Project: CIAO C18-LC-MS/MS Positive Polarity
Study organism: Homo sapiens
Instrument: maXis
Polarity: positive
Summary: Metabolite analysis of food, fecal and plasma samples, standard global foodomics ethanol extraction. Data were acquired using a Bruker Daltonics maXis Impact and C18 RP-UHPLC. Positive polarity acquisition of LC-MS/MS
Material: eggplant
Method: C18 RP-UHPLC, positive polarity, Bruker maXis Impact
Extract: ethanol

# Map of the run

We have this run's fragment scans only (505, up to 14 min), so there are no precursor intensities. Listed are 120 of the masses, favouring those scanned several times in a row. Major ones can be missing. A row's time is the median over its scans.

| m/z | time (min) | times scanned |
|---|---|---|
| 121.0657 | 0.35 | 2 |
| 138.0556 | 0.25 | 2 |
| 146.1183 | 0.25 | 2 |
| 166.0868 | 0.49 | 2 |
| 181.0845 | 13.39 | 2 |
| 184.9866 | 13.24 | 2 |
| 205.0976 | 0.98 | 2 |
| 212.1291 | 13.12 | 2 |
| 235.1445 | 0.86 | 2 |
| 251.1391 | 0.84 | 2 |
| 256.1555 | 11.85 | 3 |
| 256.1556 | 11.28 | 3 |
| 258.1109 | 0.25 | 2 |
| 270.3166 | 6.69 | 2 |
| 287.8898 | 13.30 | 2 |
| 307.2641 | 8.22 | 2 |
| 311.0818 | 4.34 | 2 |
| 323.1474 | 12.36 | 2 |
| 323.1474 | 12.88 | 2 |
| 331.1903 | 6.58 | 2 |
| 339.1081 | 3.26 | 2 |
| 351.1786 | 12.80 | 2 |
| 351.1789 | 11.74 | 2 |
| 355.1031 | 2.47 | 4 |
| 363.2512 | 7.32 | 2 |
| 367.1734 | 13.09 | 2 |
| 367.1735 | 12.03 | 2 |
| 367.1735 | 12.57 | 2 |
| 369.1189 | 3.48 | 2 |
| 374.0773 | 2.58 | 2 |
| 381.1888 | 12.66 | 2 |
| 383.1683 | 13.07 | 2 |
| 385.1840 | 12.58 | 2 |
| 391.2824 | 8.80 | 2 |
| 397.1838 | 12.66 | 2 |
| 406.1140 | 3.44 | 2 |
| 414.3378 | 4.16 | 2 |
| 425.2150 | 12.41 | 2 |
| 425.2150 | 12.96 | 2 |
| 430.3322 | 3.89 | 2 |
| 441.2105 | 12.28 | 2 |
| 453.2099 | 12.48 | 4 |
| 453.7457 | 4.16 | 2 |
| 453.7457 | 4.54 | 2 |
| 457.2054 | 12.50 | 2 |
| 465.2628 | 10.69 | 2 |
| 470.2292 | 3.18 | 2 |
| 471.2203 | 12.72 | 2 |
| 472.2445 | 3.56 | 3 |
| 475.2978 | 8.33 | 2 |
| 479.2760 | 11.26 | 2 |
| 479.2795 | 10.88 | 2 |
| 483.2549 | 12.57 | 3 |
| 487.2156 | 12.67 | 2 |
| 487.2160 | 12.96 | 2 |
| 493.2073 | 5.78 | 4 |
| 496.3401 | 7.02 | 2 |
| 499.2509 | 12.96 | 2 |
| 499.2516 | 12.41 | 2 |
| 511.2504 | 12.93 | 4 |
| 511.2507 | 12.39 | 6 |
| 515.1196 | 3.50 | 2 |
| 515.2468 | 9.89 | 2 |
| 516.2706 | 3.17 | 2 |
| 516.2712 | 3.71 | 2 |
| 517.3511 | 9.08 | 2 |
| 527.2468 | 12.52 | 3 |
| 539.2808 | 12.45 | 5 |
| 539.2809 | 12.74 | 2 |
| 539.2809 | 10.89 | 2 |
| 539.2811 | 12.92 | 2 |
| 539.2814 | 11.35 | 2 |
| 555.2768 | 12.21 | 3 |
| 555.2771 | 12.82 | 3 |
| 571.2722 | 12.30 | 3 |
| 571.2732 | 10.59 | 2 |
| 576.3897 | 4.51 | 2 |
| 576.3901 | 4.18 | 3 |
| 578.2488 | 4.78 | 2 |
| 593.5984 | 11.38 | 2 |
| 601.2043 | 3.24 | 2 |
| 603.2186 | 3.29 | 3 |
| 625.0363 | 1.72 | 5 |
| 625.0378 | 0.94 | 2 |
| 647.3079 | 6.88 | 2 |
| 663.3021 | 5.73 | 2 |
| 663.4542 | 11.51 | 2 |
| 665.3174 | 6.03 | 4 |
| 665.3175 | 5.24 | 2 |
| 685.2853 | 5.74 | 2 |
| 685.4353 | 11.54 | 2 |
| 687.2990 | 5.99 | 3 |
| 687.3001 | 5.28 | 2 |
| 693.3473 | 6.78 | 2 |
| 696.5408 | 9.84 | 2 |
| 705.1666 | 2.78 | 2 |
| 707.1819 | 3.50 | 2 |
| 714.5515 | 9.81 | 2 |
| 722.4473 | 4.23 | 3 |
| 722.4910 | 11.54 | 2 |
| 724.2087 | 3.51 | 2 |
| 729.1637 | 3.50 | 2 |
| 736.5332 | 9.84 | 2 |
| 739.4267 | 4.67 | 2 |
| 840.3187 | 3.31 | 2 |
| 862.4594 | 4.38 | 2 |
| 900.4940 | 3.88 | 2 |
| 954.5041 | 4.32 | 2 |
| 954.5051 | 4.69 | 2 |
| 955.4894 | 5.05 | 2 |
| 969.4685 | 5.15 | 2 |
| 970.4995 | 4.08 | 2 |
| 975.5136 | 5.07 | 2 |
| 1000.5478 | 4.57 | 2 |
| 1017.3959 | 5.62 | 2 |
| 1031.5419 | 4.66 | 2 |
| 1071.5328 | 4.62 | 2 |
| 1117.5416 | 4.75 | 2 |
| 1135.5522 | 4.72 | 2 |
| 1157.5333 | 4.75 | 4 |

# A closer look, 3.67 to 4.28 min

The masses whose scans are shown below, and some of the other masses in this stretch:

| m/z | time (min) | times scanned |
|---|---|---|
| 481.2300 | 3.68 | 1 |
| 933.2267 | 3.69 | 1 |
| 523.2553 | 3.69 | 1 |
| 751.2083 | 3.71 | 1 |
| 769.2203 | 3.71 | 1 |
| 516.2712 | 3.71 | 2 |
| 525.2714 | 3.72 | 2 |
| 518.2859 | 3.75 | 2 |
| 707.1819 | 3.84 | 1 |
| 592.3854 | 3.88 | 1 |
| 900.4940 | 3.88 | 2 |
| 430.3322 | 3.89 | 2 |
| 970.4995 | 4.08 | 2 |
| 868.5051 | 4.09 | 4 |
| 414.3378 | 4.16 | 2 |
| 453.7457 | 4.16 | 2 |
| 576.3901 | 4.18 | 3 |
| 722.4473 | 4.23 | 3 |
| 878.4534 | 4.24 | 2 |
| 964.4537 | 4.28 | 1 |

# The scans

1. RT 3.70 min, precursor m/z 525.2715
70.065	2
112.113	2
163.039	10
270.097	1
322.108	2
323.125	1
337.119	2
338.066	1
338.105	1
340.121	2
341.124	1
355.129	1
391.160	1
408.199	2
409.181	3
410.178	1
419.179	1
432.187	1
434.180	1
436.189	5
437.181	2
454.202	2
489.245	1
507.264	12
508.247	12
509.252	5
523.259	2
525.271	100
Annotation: Precursor loses NH3 to 508.247, H2O to 507.264. Candidate ion formulas, none certain: C28H37N4O6+, score 0.68; C26H38N4NaO6+, score 0.11. Assuming C28H37N4O6+: assigned product ions: 508.247 C28H34N3O6+, 507.264 C28H35N4O5+, 454.202 C24H28N3O6+, 437.181 C23H25N4O5+, 436.189 C24H26N3O5+, 432.187 C26H26NO5+, 410.178 C27H24NO3+, 355.129 C19H19N2O5+, 341.124 C17H17N4O4+, 340.121 C19H18NO5+, 338.105 C19H16NO5+, 338.066 C18H12NO6+, 323.125 C15H19N2O6+, 270.097 C12H16NO6+, 163.039 C9H7O3+, 112.113 C7H14N+, 70.065 C4H8N+. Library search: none.

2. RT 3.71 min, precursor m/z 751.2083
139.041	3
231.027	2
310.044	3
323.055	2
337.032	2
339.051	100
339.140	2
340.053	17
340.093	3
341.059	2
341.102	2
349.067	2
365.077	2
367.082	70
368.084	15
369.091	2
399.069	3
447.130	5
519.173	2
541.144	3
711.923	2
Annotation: Candidate ion formulas, none certain: C32H40NaO19+, score 0.18. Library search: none.

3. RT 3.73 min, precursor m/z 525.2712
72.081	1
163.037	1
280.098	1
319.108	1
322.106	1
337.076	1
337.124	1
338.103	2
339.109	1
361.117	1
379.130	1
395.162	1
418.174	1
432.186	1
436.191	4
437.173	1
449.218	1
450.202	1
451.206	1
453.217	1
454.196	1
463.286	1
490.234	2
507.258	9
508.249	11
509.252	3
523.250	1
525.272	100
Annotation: Precursor loses NH3 to 508.249, H2O to 507.258, H2O + NH3 to 490.234. Candidate ion formulas, none certain: C28H37N4O6+, score 0.68; C26H38N4NaO6+, score 0.27. Assuming C28H37N4O6+: assigned ions: 508.249 C28H34N3O6+, 507.258 C28H35N4O5+, 490.234 C28H32N3O5+, 454.196 C24H28N3O6+, 453.217 C24H29N4O5+, 450.202 C25H28N3O5+, 449.218 C25H29N4O4+, 437.173 C24H25N2O6+, 436.191 C24H26N3O5+, 432.186 C26H26NO5+, 395.162 C22H23N2O5+, 379.130 C21H19N2O5+, 361.117 C16H17N4O6+, 338.103 C19H16NO5+, 337.124 C19H17N2O4+, 337.076 C19H13O6+, 280.098 C17H14NO3+, 163.037 C4H7N2O5+, 72.081 C4H10N+. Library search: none.

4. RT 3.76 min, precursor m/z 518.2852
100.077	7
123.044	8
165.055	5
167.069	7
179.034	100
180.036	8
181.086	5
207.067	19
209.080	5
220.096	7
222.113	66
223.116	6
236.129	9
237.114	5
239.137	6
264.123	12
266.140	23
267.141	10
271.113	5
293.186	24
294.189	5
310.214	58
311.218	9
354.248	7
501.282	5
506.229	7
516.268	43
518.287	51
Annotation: Likely formula C27H39N3O7 ([M+H]+, ion C27H40N3O7+). Likely class: Phenols.
Assigned peaks: 518.287: C27H40N3O7+ (precursor); 310.214: C16H28N3O3+; 293.186: C16H25N2O3+; 271.113: C20H15O+; 266.140: C14H20NO4+; 236.129: C13H18NO3+; 222.113: C12H16NO3+; 209.080: C6H13N2O6+; 207.067: C11H11O4+; 179.034: C9H7O4+; 165.055: C9H9O3+; 100.077: C5H10NO+
Candidates for C27H39N3O7 [M+H]+, with the chance of each: COc1cc(CCC(=O)NCCCCNCCCNC(=O)CCc2ccc(O)c(O)c2)cc(OC)c1O (in silico), p=21%; not listed, p=79%

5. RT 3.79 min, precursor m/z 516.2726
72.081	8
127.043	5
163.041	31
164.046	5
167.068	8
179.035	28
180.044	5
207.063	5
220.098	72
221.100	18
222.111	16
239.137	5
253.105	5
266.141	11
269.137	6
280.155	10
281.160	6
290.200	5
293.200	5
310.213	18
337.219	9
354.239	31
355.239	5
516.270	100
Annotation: Likely formula C27H37N3O7 ([M+H]+, ion C27H38N3O7+). A better scan would help confirm this.
Assigned peaks: 516.270: C27H38N3O7+ (precursor); 355.239: C22H31N2O2+; 354.239: C18H32N3O4+; 337.219: C23H29O2+; 310.213: C16H28N3O3+; 290.200: C14H28NO5+; 281.160: C12H25O7+; 280.155: C15H22NO4+; 266.141: C14H20NO4+; 220.098: C12H14NO3+; 207.063: C6H11N2O6+; 179.035: C9H7O4+; 167.068: C4H11N2O5+; 163.041: C9H7O3+; 72.081: C4H10N+
Candidates for C27H37N3O7 [M+H]+, with the chance of each: COc1cc(C=CC(=O)NCCCCNCCCNC(=O)CCc2ccc(O)c(O)c2)cc(OC)c1O (in silico), p=8%; COc1cc(C=CC(=O)NCCCNCCCCNC(=O)CCc2ccc(O)c(O)c2)cc(OC)c1O (in silico), p=3%; not listed, p=89%

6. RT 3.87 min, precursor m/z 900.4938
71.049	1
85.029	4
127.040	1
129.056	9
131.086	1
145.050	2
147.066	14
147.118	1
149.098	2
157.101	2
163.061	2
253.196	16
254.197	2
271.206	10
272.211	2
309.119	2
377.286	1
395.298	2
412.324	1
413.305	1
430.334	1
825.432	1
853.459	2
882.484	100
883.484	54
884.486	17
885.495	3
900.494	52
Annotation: Tentatively CC1CNC2(OC3CC4C5CC=C6CC(OC7OC(CO)C(O)C(OC8OC(CO)C(O)C(O)C8O)C7OC7OC(C)C(O)C(O)C7O)CCC6(C)C5CCC4(C)C3C2C)C(O)C1 or a related isomer (C45H73NO17, [M+H]+). Likely class: Steroids and steroid derivatives.
Assigned peaks: 900.494: C45H74NO17+ (precursor); 882.484: C45H72NO16+ (loss of H2O); 271.206: C19H27O+; 253.196: C19H25+; 147.066: C6H11O4+; 129.056: C6H9O3+; 85.029: C4H5O2+

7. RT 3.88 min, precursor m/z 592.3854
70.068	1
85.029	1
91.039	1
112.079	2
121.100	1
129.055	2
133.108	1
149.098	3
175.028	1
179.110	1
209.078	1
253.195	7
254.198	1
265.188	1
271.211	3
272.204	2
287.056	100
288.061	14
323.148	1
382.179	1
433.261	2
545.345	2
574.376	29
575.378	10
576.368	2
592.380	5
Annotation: Tentative composition C33H54NO8+. Likely class: Steroids and steroid derivatives.
Assigned peaks: 574.376: C33H52NO7+ (loss of H2O); 287.056: C15H11O6+; 253.195: C19H25+
Candidates for C33H53NO8 [M+H]+, with the chance of each: Edpetiline, CC1CCC2N(C1)CC1C3CC4C(CC(=O)C5CC(OC6OC(CO)C(O)C(O)C6O)CCC54C)C3CCC1C2(C)O, p=11%; CC1CNC2C(C)C3C(CC4C5CC=C6CC(OC7OC(CO)C(O)C(O)C7O)CCC6(C)C5CCC43C)OC2(O)C1 (in silico), p=10%; not listed, p=79%

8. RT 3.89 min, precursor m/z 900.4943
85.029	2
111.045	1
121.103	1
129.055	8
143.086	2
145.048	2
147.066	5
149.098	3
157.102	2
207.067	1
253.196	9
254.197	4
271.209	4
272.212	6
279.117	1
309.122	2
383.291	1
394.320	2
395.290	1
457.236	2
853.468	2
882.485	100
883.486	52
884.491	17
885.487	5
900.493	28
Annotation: Tentatively CC1CNC2(OC3CC4C5CC=C6CC(OC7OC(CO)C(O)C(OC8OC(CO)C(O)C(O)C8O)C7OC7OC(C)C(O)C(O)C7O)CCC6(C)C5CCC4(C)C3C2C)C(O)C1 or a related isomer (C45H73NO17, [M+H]+). Likely class: Steroids and steroid derivatives.
Assigned peaks: 900.493: C45H74NO17+ (precursor); 882.485: C45H72NO16+ (loss of H2O); 271.209: C19H27O+; 253.196: C19H25+; 147.066: C6H11O4+; 129.055: C6H9O3+

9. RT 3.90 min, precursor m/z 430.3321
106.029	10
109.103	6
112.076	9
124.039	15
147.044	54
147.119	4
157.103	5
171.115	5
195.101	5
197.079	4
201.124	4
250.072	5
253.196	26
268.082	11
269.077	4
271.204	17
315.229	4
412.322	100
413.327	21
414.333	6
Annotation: Likely formula C27H43NO3 ([M+H]+, ion C27H44NO3+). Likely class: Steroids and steroid derivatives.
Assigned peaks: 412.322: C27H42NO2+ (loss of H2O); 271.204: C19H27O+; 253.196: C19H25+; 195.101: C11H15O3+; 157.103: C12H13+; 147.044: C9H7O2+; 124.039: C6H6NO2+; 112.076: C6H10NO+; 109.103: C8H13+; 106.029: C6H4NO+
Candidates for C27H43NO3 [M+H]+, with the chance of each: CC1CNC2(OC3CC4C5CC=C6CC(O)CCC6(C)C5CCC4(C)C3C2C)C(O)C1, p=6%; CC1CCC2(NC1)OC1CC3C4CC=C5CC(O)CCC5(C)C4CC(O)C3(C)C1C2C, p=4%; Peiminine, CC1CCC2N(C1)CC1C3CC4C(CC(=O)C5CC(O)CCC54C)C3CCC1C2(C)O, p=3%; not listed, p=87%

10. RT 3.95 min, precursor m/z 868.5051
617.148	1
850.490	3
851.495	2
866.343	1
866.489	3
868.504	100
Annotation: Tentative composition C48H66N7O8+. Another ion of the same compound would help confirm this.

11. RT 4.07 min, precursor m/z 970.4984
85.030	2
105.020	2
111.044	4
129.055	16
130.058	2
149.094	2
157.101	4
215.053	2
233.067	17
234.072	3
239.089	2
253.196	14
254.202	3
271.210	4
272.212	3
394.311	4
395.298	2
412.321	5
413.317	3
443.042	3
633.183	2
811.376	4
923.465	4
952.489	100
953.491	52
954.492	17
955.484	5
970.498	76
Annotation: Likely formula C48H75NO19 ([M+H]+, ion C48H76NO19+).
Assigned peaks: 970.498: C48H76NO19+ (precursor); 952.489: C48H74NO18+ (loss of H2O); 394.311: C27H40NO+; 253.196: C19H25+; 233.067: C9H13O7+; 129.055: C6H9O3+

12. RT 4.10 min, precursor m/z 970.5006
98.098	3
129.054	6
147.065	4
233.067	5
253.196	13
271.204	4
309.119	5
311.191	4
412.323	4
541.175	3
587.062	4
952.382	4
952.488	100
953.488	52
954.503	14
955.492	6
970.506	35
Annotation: Likely formula C48H75NO19 ([M+H]+, ion C48H76NO19+).
Assigned peaks: 970.506: C48H76NO19+ (precursor); 953.488: C48H73O19+ (loss of NH3); 952.488: C48H74NO18+ (loss of H2O); 309.119: C12H21O9+; 271.204: C19H27O+; 253.196: C19H25+; 233.067: C9H13O7+; 129.054: C6H9O3+

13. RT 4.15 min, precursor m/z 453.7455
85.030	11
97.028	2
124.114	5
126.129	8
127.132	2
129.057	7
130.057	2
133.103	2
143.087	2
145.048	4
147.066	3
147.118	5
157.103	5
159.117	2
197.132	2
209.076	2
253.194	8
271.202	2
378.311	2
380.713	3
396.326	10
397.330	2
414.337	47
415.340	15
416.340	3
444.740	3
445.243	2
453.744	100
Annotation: By mass alone: 157.103 C12H13+, 126.129 C8H16N+, 124.114 C8H14N+, 85.030 C4H5O2+. No formula scored well. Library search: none.

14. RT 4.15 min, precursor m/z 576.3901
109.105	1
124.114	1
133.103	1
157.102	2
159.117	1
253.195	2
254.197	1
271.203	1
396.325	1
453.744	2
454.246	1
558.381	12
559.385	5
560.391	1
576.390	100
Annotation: Tentatively 3beta-{O-glucopyranosyloxy}-22alphaN-spirosol-5-ene, CC1CCC2(NC1)OC1CC3C4CC=C5CC(OC6OC(CO)C(O)C(O)C6O)CCC5(C)C4CCC3(C)C1C2C or a related isomer (C33H53NO7, [M+H]+). Likely class: Steroids and steroid derivatives.
Assigned peaks: 576.390: C33H54NO7+ (precursor); 558.381: C33H52NO6+ (loss of H2O); 253.195: C19H25+; 159.117: C12H15+; 157.102: C12H13+; 133.103: C10H13+; 124.114: C8H14N+

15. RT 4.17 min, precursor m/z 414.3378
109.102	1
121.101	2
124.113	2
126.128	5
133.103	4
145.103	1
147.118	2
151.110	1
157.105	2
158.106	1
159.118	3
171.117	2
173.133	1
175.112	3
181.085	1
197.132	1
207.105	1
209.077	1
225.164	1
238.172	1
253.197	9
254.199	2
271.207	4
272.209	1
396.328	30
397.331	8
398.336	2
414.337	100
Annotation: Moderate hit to Solasodine, CC1CCC2(NC1)OC1CC3C4CC=C5CC(O)CCC5(C)C4CCC3(C)C1C2C; C27H43NO2 as [M+H]+. The formula is firmer than the structure.
Assigned peaks: 414.337: C27H44NO2+ (precursor); 396.328: C27H42NO+ (loss of H2O); 271.207: C19H27O+; 253.197: C19H25+; 197.132: C15H17+; 175.112: C12H15O+; 173.133: C13H17+; 171.117: C13H15+; 159.118: C12H15+; 147.118: C11H15+; 126.128: C8H16N+

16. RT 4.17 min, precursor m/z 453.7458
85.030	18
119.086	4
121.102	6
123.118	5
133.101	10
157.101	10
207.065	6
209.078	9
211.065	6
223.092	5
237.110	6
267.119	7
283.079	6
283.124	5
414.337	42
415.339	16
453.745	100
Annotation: By mass alone: 123.118 C9H15+, 119.086 C9H11+, 85.030 C4H5O2+. No formula scored well. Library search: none.

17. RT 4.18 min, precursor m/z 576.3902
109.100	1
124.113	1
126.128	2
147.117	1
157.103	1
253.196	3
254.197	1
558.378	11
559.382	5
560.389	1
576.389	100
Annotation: Tentatively 3beta-{O-glucopyranosyloxy}-22alphaN-spirosol-5-ene, CC1CCC2(NC1)OC1CC3C4CC=C5CC(OC6OC(CO)C(O)C(O)C6O)CCC5(C)C4CCC3(C)C1C2C or a related isomer (C33H53NO7, [M+H]+). Likely class: Steroids and steroid derivatives.
Assigned peaks: 576.389: C33H54NO7+ (precursor); 558.378: C33H52NO6+ (loss of H2O); 253.196: C19H25+; 157.103: C12H13+; 147.117: C11H15+; 126.128: C8H16N+; 124.113: C8H14N+; 109.100: C8H13+

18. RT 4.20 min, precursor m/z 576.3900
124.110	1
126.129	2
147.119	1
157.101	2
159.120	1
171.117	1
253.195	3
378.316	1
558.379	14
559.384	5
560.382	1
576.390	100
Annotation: Tentatively 3beta-{O-glucopyranosyloxy}-22alphaN-spirosol-5-ene, CC1CCC2(NC1)OC1CC3C4CC=C5CC(OC6OC(CO)C(O)C(O)C6O)CCC5(C)C4CCC3(C)C1C2C or a related isomer (C33H53NO7, [M+H]+). Likely class: Steroids and steroid derivatives.
Assigned peaks: 576.390: C33H54NO7+ (precursor); 558.379: C33H52NO6+ (loss of H2O); 253.195: C19H25+; 157.101: C12H13+; 147.119: C11H15+; 126.129: C8H16N+

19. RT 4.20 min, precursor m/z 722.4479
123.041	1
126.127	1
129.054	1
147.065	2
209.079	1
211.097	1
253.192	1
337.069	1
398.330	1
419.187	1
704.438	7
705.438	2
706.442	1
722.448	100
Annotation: Formula only (level 4): C39H56FN7O5, [M+H]+.
Assigned peaks: 722.448: C39H57FN7O5+ (precursor); 704.438: C39H55FN7O4+ (loss of H2O); 147.065: C6H11O4+; 126.127: C8H16N+

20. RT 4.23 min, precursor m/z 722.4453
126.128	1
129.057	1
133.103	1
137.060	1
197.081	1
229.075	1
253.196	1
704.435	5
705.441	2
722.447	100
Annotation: Precursor loses H2O to 704.435. By mass alone: 126.128 C8H16N+. Candidate ion formulas, none certain: C46H60NO6+, score 0.44. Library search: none.

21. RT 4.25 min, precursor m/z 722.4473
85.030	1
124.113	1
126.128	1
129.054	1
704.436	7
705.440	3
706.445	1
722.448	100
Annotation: Precursor loses H2O to 704.436. By mass alone: 126.128 C8H16N+, 124.113 C8H14N+, 85.030 C4H5O2+. Candidate ion formulas, none certain: C46H60NO6+, score 0.24; C39H65NO9P+, score 0.19. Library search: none.

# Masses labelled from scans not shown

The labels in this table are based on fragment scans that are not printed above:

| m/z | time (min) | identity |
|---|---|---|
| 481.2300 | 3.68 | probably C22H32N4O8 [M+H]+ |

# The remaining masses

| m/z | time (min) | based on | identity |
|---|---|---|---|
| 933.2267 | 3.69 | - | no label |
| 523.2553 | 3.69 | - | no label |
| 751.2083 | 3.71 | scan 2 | no label |
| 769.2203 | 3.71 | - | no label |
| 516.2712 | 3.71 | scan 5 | probably C27H37N3O7 [M+H]+ |
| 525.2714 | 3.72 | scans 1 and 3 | no label |
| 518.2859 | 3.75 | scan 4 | probably C27H39N3O7 [M+H]+ |
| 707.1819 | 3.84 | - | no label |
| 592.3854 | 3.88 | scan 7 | tentatively C33H54NO8+ |
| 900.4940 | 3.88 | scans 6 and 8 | tentatively CC1CNC2(OC3CC4C5CC=C6CC(OC7OC(CO)C(O)C(OC8OC(CO)C(O)C(O)C8O)C7OC7OC(C)C(O)C(O)C7O)CCC6(C)C5CCC4(C)C3C2C)C(O)C1 or an isomer, C45H73NO17 [M+H]+ |
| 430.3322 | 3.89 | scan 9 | probably C27H43NO3 [M+H]+ |
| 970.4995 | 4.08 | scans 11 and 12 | probably C48H75NO19 [M+H]+ |
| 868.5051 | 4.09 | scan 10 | tentatively C48H66N7O8+ |
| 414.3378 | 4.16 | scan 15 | tentatively Solasodine or an isomer, C27H43NO2 [M+H]+ |
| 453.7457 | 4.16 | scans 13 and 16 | no label |
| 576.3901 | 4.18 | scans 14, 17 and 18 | tentatively 3beta-{O-glucopyranosyloxy}-22alphaN-spirosol-5-ene or an isomer, C33H53NO7 [M+H]+ |
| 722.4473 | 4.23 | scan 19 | probably C39H56FN7O5 [M+H]+ |
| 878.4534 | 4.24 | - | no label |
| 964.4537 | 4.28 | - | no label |